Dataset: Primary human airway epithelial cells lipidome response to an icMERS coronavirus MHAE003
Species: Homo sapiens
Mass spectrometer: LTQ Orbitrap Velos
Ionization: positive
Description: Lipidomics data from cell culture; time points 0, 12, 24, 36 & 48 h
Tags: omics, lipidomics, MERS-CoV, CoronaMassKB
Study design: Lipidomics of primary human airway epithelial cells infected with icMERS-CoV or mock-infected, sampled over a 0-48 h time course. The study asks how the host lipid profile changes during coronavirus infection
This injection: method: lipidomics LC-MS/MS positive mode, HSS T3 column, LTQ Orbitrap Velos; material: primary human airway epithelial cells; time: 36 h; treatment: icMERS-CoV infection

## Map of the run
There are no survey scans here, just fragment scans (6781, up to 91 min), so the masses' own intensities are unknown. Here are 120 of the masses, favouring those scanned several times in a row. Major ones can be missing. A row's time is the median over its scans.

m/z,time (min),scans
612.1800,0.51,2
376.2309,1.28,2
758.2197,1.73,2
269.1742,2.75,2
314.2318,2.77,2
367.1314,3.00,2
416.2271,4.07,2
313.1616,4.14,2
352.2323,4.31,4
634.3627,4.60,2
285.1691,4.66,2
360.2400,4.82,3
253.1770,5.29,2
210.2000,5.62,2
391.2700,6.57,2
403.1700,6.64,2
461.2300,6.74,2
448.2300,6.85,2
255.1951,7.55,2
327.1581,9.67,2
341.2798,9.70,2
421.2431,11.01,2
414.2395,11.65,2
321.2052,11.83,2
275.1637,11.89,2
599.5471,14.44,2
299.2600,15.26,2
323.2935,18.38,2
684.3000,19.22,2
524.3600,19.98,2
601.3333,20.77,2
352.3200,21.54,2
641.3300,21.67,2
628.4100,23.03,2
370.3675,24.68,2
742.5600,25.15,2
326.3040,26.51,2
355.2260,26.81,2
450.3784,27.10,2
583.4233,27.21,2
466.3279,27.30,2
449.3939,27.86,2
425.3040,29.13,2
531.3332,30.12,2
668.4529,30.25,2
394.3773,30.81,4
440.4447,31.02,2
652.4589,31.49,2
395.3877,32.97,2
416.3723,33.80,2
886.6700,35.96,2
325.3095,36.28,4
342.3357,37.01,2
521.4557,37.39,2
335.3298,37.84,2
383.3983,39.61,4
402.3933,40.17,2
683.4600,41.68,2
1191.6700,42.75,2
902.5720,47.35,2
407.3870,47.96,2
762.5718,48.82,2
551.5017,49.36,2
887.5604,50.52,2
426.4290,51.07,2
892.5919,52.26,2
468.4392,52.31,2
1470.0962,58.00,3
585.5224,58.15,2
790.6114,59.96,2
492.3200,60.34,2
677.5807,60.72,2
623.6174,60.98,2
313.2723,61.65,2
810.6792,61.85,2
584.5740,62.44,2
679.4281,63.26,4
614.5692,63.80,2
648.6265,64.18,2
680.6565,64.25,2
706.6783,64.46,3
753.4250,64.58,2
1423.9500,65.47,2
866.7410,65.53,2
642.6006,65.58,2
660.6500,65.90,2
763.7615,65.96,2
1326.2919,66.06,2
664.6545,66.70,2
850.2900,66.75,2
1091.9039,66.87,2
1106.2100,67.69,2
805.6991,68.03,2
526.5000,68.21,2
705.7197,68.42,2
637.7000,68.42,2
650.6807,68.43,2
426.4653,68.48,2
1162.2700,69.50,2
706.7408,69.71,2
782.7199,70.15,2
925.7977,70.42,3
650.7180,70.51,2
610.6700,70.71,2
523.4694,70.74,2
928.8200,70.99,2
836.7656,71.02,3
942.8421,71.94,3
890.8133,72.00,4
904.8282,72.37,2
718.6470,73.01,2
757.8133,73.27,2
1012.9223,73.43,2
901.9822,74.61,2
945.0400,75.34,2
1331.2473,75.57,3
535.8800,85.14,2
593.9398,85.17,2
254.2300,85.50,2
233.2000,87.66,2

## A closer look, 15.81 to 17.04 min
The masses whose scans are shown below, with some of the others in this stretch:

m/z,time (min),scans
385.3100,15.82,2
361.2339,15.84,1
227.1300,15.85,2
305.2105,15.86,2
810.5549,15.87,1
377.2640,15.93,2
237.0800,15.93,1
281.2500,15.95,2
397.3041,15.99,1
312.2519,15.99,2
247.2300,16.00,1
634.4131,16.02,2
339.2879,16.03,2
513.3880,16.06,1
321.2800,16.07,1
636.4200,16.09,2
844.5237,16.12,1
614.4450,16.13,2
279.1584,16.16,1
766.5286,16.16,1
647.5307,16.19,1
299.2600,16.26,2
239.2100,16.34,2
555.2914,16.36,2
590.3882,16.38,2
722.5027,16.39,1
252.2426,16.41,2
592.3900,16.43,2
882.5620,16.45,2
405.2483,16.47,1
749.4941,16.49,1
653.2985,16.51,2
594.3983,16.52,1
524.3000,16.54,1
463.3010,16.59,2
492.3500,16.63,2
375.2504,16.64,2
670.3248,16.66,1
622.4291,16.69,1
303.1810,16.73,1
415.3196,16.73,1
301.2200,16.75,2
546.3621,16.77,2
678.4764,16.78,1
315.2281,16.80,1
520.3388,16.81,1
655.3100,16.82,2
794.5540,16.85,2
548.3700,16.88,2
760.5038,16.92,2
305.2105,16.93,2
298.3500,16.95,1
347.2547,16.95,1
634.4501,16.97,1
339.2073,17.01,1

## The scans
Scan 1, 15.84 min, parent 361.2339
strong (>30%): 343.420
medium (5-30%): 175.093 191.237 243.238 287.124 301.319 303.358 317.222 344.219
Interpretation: Ion formula probably C20H34NaO4+. Another ion of the same compound would help confirm this.

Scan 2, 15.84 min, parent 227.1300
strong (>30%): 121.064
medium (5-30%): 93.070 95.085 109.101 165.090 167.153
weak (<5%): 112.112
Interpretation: By mass alone: 167.153 C10H19N2+, 109.101 C8H13+, 95.085 C7H11+, 93.070 C7H9+.

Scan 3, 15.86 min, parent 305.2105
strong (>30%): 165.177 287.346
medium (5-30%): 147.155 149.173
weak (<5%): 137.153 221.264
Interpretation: The ion is C19H29O3+. A better scan would help confirm this. Much of the strong signal is not assigned to this ion.

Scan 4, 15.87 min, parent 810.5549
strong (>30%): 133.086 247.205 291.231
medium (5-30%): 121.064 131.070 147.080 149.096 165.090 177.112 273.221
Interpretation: Tentatively CCCCCCCCCc1ccc(OCCOCCOCCOCCOCCOCCOCCOCCOCCOCCOCCOCCOCCO)cc1 or a related isomer (C41H76O14, [M+NH4]+). Class: Phenol ethers.
Structure candidates for C41H76O14 [M+NH4]+, most likely first: CCCCCCCCCc1ccc(OCCOCCOCCOCCOCCOCCOCCOCCOCCOCCOCCOCCOCCO)cc1, p=38%; CCC(C)CCC(CC)c1ccc(OCCOCCOCCOCCOCCOCCOCCOCCOCCOCCOCCOCCOCCO)cc1, p=6%; CCCCCCC(C)(C)c1ccc(OCCOCCOCCOCCOCCOCCOCCOCCOCCOCCOCCOCCOCCO)cc1, p=5%; CCCCCC(C)(CC)c1ccc(OCCOCCOCCOCCOCCOCCOCCOCCOCCOCCOCCOCCOCCO)cc1, p=4%; something else, p=47%
Peak assignments: m/z 121.064 C8H9O+; m/z 131.070 C6H11O3+; m/z 133.086 C6H13O3+; m/z 147.080 C10H11O+; m/z 149.096 C10H13O+; m/z 165.090 C10H13O2+; m/z 177.112 C8H17O4+; m/z 247.205 C17H27O+; m/z 273.221 C19H29O+; m/z 291.231 C19H31O2+

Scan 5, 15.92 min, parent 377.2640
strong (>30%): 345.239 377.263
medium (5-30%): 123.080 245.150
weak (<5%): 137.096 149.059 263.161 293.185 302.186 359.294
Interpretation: Candidate ion formulas, none certain: C18H37N2O6+, score 0.11. Neutral losses: CH4O to 345.239.

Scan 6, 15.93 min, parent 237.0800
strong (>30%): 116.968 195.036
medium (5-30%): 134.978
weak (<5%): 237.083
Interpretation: Reads as inorganic or metal-containing ion.

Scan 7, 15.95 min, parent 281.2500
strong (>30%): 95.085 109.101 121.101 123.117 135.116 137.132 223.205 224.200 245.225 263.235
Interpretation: No confident match or formula.

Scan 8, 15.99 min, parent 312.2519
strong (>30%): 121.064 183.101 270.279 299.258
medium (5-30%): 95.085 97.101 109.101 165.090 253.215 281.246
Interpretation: Ion formula probably C18H34NO3+. A better scan would help confirm this.
Peak assignments: m/z 95.085 C7H11+; m/z 97.101 C7H13+; m/z 109.101 C8H13+; m/z 121.064 C8H9O+; m/z 165.090 C10H13O2+; m/z 183.101 C10H15O3+; m/z 253.215 C16H29O2+ (loss of C2H5NO)

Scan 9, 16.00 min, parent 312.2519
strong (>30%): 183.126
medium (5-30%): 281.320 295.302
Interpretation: Ion formula probably C18H34NO3+.

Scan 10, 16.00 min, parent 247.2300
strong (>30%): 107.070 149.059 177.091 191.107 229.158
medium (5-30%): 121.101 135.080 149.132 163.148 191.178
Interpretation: Unknown.

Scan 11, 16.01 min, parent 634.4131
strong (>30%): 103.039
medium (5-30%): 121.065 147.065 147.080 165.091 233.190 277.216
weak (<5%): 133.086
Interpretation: C32H60NO11+; most likely C32H56O11 as [M+NH4]+. No structure assigned.
Structure candidates for C32H56O11 [M+NH4]+, most likely first: CC(C)(C)CC(C)(C)c1ccc(OCCOCCOCCOCCOCCOCCOCCOCCOCC(=O)O)cc1 (in silico), p=16%; CCCCCCCCc1ccc(OCCOCCOCCOCCOCCOCCOCCOCCOCC(=O)O)cc1, p=7%; CCCCCCCCc1ccccc1OCCOCCOCCOCCOCCOCCOCCOCCOCC(=O)O, p=4%; something else, p=73%
Peak assignments: m/z 103.039 C4H7O3+; m/z 121.065 C8H9O+; m/z 133.086 C6H13O3+; m/z 147.065 C6H11O4+; m/z 147.080 C10H11O+; m/z 165.091 C10H13O2+; m/z 233.190 C16H25O+; m/z 277.216 C18H29O2+

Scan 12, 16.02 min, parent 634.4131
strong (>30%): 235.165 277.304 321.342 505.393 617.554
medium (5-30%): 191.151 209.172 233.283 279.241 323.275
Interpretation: The ion is C32H60NO11+. A better scan would help confirm this. Much of the strong signal is not assigned to this ion.

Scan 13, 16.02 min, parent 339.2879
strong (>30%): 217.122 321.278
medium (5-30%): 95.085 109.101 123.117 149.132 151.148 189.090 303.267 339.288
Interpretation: The ion is C21H39O3+.
Peak assignments: m/z 95.085 C7H11+; m/z 109.101 C8H13+; m/z 123.117 C9H15+; m/z 149.132 C11H17+; m/z 151.148 C11H19+; m/z 303.267 C21H35O+ (loss of 2 H2O); m/z 321.278 C21H37O2+ (loss of H2O); m/z 339.288 precursor

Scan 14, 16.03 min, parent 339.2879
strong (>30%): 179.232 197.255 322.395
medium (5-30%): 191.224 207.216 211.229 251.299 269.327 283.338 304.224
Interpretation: The ion is C21H39O3+. A better scan would help confirm this. Much of the strong signal is not assigned to this ion.

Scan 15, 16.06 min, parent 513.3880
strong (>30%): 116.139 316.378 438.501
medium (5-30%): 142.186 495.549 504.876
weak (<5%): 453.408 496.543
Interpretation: The ion is C28H53N2O6+. A better scan would help confirm this. Much of the strong signal is not assigned to this ion.

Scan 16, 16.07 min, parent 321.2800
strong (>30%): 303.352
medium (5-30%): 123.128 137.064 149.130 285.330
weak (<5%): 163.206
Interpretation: Ion formula probably C21H37O2+. A better scan would help confirm this. Much of the strong signal is not assigned to this ion.

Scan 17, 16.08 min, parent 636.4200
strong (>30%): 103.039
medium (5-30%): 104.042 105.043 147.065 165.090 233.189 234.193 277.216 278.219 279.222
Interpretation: C32H60NO11+; most likely C32H56O11 as [M+NH4]+. No structure assigned. The selected precursor is its M+2 isotope peak.

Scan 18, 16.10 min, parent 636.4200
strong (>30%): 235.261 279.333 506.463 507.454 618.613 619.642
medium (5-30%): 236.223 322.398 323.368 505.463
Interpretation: Ion formula probably C32H60NO11+. The selected precursor is its M+2 isotope peak.

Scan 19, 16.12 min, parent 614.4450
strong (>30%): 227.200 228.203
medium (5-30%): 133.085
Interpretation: Tentatively CCCCCCCCCCCC(=O)OCCOCCOCCOCCOCCOCCOCCOCCOCCO or a related isomer (C30H60O11, [M+NH4]+). Class: Fatty Acyls.
Peak assignments: m/z 133.085 C6H13O3+; m/z 227.200 C14H27O2+

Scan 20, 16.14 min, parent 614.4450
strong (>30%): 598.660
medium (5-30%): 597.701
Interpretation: The ion is C30H64NO11+. A better scan would help confirm this. Much of the strong signal is not assigned to this ion.

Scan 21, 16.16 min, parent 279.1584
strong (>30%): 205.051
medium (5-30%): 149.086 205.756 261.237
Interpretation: Ion formula probably C16H23O4+. A better scan would help confirm this. Much of the strong signal is not assigned to this ion.

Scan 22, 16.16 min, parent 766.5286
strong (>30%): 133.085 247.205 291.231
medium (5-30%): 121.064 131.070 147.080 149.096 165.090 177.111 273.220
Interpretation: Tentatively CCCCCCCCCc1ccc(OCCOCCOCCOCCOCCOCCOCCOCCOCCOCCOCCOCCO)cc1 or a related isomer (C39H72O13, [M+NH4]+). Class: Phenol ethers.
Structure candidates for C39H72O13 [M+NH4]+, most likely first: CCCCCCCCCc1ccc(OCCOCCOCCOCCOCCOCCOCCOCCOCCOCCOCCOCCO)cc1, p=36%; CCC(C)CCC(CC)c1ccc(OCCOCCOCCOCCOCCOCCOCCOCCOCCOCCOCCOCCO)cc1, p=4%; CCCCCCC(C)(C)c1ccc(OCCOCCOCCOCCOCCOCCOCCOCCOCCOCCOCCOCCO)cc1, p=3%; something else, p=57%
Peak assignments: m/z 121.064 C8H9O+; m/z 131.070 C6H11O3+; m/z 133.085 C6H13O3+; m/z 147.080 C10H11O+; m/z 149.096 C10H13O+; m/z 165.090 C10H13O2+; m/z 177.111 C8H17O4+; m/z 247.205 C17H27O+; m/z 273.220 C19H29O+; m/z 291.231 C19H31O2+

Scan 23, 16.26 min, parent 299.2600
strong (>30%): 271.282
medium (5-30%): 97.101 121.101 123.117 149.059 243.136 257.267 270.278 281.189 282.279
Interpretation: By mass alone: 97.101 C7H13+.

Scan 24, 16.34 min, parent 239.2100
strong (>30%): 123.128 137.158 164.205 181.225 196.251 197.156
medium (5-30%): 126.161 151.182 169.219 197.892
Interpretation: The ion is C14H27N2O+. A better scan would help confirm this. Much of the strong signal is not assigned to this ion.

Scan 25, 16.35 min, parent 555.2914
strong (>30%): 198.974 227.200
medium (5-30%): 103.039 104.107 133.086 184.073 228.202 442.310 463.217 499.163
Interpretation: By mass alone: 104.107 C5H14NO+, 103.039 C4H7O3+.

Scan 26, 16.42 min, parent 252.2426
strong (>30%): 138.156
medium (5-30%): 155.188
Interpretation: The ion is C15H30N3+. A better scan would help confirm this. Much of the strong signal is not assigned to this ion.

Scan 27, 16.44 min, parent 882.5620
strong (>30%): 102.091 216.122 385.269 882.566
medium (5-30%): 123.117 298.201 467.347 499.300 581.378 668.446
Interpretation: By mass alone: 123.117 C9H15+.

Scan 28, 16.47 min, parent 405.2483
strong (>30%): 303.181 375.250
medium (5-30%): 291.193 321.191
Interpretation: Candidate ion formulas, none certain: C21H33N4O4+, score 0.12.

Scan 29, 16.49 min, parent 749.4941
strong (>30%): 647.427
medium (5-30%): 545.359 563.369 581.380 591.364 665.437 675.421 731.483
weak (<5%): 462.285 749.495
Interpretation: Candidate ion formulas, none certain: C41H69N2O10+, score 0.20. Neutral losses: H2O to 731.483.

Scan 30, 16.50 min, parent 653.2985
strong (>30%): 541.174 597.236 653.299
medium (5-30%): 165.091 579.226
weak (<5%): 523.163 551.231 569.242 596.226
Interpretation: Candidate ion formulas, none certain: C29H49O16+, score 0.83. If right, neutral C29H48O16, [M+H]+. If C29H49O16+: assigned product ions: 597.236 C25H41O16+, 579.226 C25H39O15+, 569.242 C24H41O15+, 551.231 C24H39O14+, 541.174 C21H33O16+, 523.163 C21H31O15+, 165.091 C10H13O2+. Neutral losses: C4H8 to 597.236.

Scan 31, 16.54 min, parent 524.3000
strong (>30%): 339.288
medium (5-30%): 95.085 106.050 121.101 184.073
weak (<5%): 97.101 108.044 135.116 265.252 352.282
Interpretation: Tentatively the lipid LPS 18:1 (C24H46NO9P, [M+H]+).
Peak assignments: m/z 95.085 C7H11+; m/z 97.101 C7H13+; m/z 106.050 C3H8NO3+; m/z 108.044 C6H6NO+; m/z 121.101 C9H13+; m/z 135.116 C10H15+; m/z 184.073 C5H15NO4P+; m/z 265.252 C18H33O+; m/z 339.288 C21H39O3+; m/z 352.282 C21H38NO3+

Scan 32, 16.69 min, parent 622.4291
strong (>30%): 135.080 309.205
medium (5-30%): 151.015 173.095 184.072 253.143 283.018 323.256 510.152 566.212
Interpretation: C35H60NO8+; most likely C35H56O8 as [M+NH4]+. No structure assigned. Class: Benzene and substituted derivatives.
Peak assignments: m/z 135.080 C9H11O+; m/z 173.095 C12H13O+; m/z 253.143 C14H21O4+; m/z 309.205 C18H29O4+; m/z 323.256 C20H35O3+

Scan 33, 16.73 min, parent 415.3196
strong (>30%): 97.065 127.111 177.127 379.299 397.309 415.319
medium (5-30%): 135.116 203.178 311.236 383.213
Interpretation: C27H43O3+; most likely C27H42O3 as [M+H]+. No structure assigned. Class: Steroids and steroid derivatives.
Peak assignments: m/z 97.065 C6H9O+; m/z 127.111 C8H15O+; m/z 135.116 C10H15+; m/z 177.127 C12H17O+; m/z 203.178 C15H23+; m/z 311.236 C22H31O+; m/z 379.299 C27H39O+ (loss of 2 H2O); m/z 397.309 C27H41O2+ (loss of H2O); m/z 415.319 precursor

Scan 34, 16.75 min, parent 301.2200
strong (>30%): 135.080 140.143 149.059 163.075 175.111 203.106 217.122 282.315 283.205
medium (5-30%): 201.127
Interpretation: Unknown.

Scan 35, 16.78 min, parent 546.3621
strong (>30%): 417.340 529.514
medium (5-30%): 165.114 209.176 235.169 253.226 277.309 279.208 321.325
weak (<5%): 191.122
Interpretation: The ion is C28H52NO9+. A better scan would help confirm this.

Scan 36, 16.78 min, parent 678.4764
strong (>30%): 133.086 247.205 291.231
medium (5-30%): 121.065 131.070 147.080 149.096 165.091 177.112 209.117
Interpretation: Tentatively CCCCCCCCCc1ccc(OCCOCCOCCOCCOCCOCCOCCOCCOCCOCCO)cc1 or a related isomer (C35H64O11, [M+NH4]+).
Structure candidates for C35H64O11 [M+NH4]+, most likely first: CCCCCCCCCc1ccc(OCCOCCOCCOCCOCCOCCOCCOCCOCCOCCO)cc1, p=34%; CC(C)CC(C)CC(C)c1ccc(OCCOCCOCCOCCOCCOCCOCCOCCOCCOCCO)cc1, p=6%; CCC(C)CCC(CC)c1ccc(OCCOCCOCCOCCOCCOCCOCCOCCOCCOCCO)cc1, p=6%; CCCCCCC(C)(C)c1ccc(OCCOCCOCCOCCOCCOCCOCCOCCOCCOCCO)cc1, p=4%; CC(C)CCCCCCc1ccc(OCCOCCOCCOCCOCCOCCOCCOCCOCCOCCO)cc1, p=3%; something else, p=47%
Peak assignments: m/z 121.065 C8H9O+; m/z 131.070 C6H11O3+; m/z 133.086 C6H13O3+; m/z 147.080 C10H11O+; m/z 149.096 C10H13O+; m/z 165.091 C10H13O2+; m/z 177.112 C8H17O4+; m/z 209.117 C12H17O3+; m/z 247.205 C17H27O+; m/z 291.231 C19H31O2+

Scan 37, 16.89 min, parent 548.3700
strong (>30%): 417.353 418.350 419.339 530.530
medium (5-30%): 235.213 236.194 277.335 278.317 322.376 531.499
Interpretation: Ion formula probably C28H55NO7P+. A better scan would help confirm this.

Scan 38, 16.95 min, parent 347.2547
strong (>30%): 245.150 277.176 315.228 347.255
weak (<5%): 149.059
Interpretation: Candidate ion formulas, none certain: C20H36NaO3+, score 0.15. Neutral losses: CH4O to 315.228.

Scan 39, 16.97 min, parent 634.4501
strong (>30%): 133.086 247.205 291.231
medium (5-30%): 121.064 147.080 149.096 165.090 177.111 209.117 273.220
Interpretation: [M+NH4]+ of C33H60O10; best candidate, uncertain: Nonoxynol-9, CCCCCCCCCc1ccc(OCCOCCOCCOCCOCCOCCOCCOCCOCCO)cc1. Class: Phenol ethers.
Structure candidates for C33H60O10 [M+NH4]+, most likely first: Nonoxynol-9, CCCCCCCCCc1ccc(OCCOCCOCCOCCOCCOCCOCCOCCOCCO)cc1, p=66%; CCC(C)CC(C)(CC)c1ccc(OCCOCCOCCOCCOCCOCCOCCOCCOCCO)cc1, p=6%; CCC(C)CCC(CC)c1ccc(OCCOCCOCCOCCOCCOCCOCCOCCOCCO)cc1, p=5%; CCCCCCC(C)(C)c1ccc(OCCOCCOCCOCCOCCOCCOCCOCCOCCO)cc1, p=4%; something else, p=19%
Peak assignments: m/z 121.064 C8H9O+; m/z 133.086 C6H13O3+; m/z 147.080 C10H11O+; m/z 149.096 C10H13O+; m/z 165.090 C10H13O2+; m/z 177.111 C8H17O4+; m/z 209.117 C12H17O3+; m/z 247.205 C17H27O+; m/z 273.220 C19H29O+; m/z 291.231 C19H31O2+

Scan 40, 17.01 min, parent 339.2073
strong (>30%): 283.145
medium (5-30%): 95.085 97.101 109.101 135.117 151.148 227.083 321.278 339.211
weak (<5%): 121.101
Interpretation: Candidate ion formulas, none certain: C19H32O3P+, score 0.23; C21H27N2O2+, score 0.10. Neutral losses: C4H8 to 283.145. By mass alone: 151.148 C11H19+, 135.117 C10H15+, 109.101 C8H13+, 97.101 C7H13+, 95.085 C7H11+.

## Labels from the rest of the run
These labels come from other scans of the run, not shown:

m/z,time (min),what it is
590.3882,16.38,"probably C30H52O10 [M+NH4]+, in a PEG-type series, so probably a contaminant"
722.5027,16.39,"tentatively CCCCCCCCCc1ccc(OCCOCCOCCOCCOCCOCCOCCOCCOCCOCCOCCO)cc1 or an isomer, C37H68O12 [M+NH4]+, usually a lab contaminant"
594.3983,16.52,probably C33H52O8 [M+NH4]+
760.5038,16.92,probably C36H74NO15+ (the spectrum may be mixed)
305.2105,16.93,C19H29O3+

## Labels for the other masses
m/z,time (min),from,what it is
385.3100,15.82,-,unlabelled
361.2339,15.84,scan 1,tentatively C20H34NaO4+
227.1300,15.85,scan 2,unlabelled
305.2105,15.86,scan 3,probably C19H29O3+ (the spectrum may be mixed)
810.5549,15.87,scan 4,"tentatively CCCCCCCCCc1ccc(OCCOCCOCCOCCOCCOCCOCCOCCOCCOCCOCCOCCOCCO)cc1 or an isomer, C41H76O14 [M+NH4]+, usually a lab contaminant"
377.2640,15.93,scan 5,unlabelled
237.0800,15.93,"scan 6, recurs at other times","probably an inorganic or metal-containing ion (perhaps background, or a peak's tail)"
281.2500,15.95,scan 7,unlabelled
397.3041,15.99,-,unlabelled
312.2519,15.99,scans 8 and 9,tentatively C18H34NO3+
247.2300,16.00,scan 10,unlabelled
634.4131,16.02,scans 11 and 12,"probably C32H56O11 [M+NH4]+, in a PEG-type series, so probably a contaminant"
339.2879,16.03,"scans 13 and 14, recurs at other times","C21H39O3+ (perhaps background, or a peak's tail)"
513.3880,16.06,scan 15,probably C28H53N2O6+ (the spectrum may be mixed)
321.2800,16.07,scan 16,tentatively C21H37O2+ (the spectrum may be mixed)
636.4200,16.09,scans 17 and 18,perhaps an isotope peak of C32H60NO11+
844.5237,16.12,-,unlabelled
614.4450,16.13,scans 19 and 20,"tentatively CCCCCCCCCCCC(=O)OCCOCCOCCOCCOCCOCCOCCOCCOCCO or an isomer, C30H60O11 [M+NH4]+, usually a lab contaminant"
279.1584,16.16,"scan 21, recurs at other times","tentatively C16H23O4+ (the spectrum may be mixed) (perhaps background, or a peak's tail)"
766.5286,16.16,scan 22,"tentatively CCCCCCCCCc1ccc(OCCOCCOCCOCCOCCOCCOCCOCCOCCOCCOCCOCCO)cc1 or an isomer, C39H72O13 [M+NH4]+, usually a lab contaminant"
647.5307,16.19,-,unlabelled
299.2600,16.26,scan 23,unlabelled
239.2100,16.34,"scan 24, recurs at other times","probably C14H27N2O+ (the spectrum may be mixed) (perhaps background, or a peak's tail)"
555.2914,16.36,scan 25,unlabelled
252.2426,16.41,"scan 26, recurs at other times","probably C15H30N3+ (the spectrum may be mixed) (perhaps background, or a peak's tail)"
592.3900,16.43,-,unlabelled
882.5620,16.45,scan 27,unlabelled
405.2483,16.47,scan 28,unlabelled
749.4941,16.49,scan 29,unlabelled
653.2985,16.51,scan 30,unlabelled
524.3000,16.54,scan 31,"tentatively LPS 18:1, C24H46NO9P [M+H]+"
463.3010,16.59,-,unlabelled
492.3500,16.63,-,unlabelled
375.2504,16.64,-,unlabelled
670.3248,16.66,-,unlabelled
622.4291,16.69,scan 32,probably C35H56O8 [M+NH4]+
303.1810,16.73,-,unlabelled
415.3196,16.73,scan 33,probably C27H42O3 [M+H]+
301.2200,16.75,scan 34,unlabelled
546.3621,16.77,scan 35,"probably C28H52NO9+, in a PEG-type series, so probably a contaminant"
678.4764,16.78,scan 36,"tentatively CCCCCCCCCc1ccc(OCCOCCOCCOCCOCCOCCOCCOCCOCCOCCO)cc1 or an isomer, C35H64O11 [M+NH4]+, usually a lab contaminant"
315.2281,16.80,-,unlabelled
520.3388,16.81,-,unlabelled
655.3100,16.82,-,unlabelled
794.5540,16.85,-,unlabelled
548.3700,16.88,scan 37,tentatively C28H55NO7P+
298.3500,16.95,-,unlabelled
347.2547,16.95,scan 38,unlabelled
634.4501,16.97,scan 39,"tentatively Nonoxynol-9, C33H60O10 [M+NH4]+, usually a lab contaminant"
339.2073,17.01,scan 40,unlabelled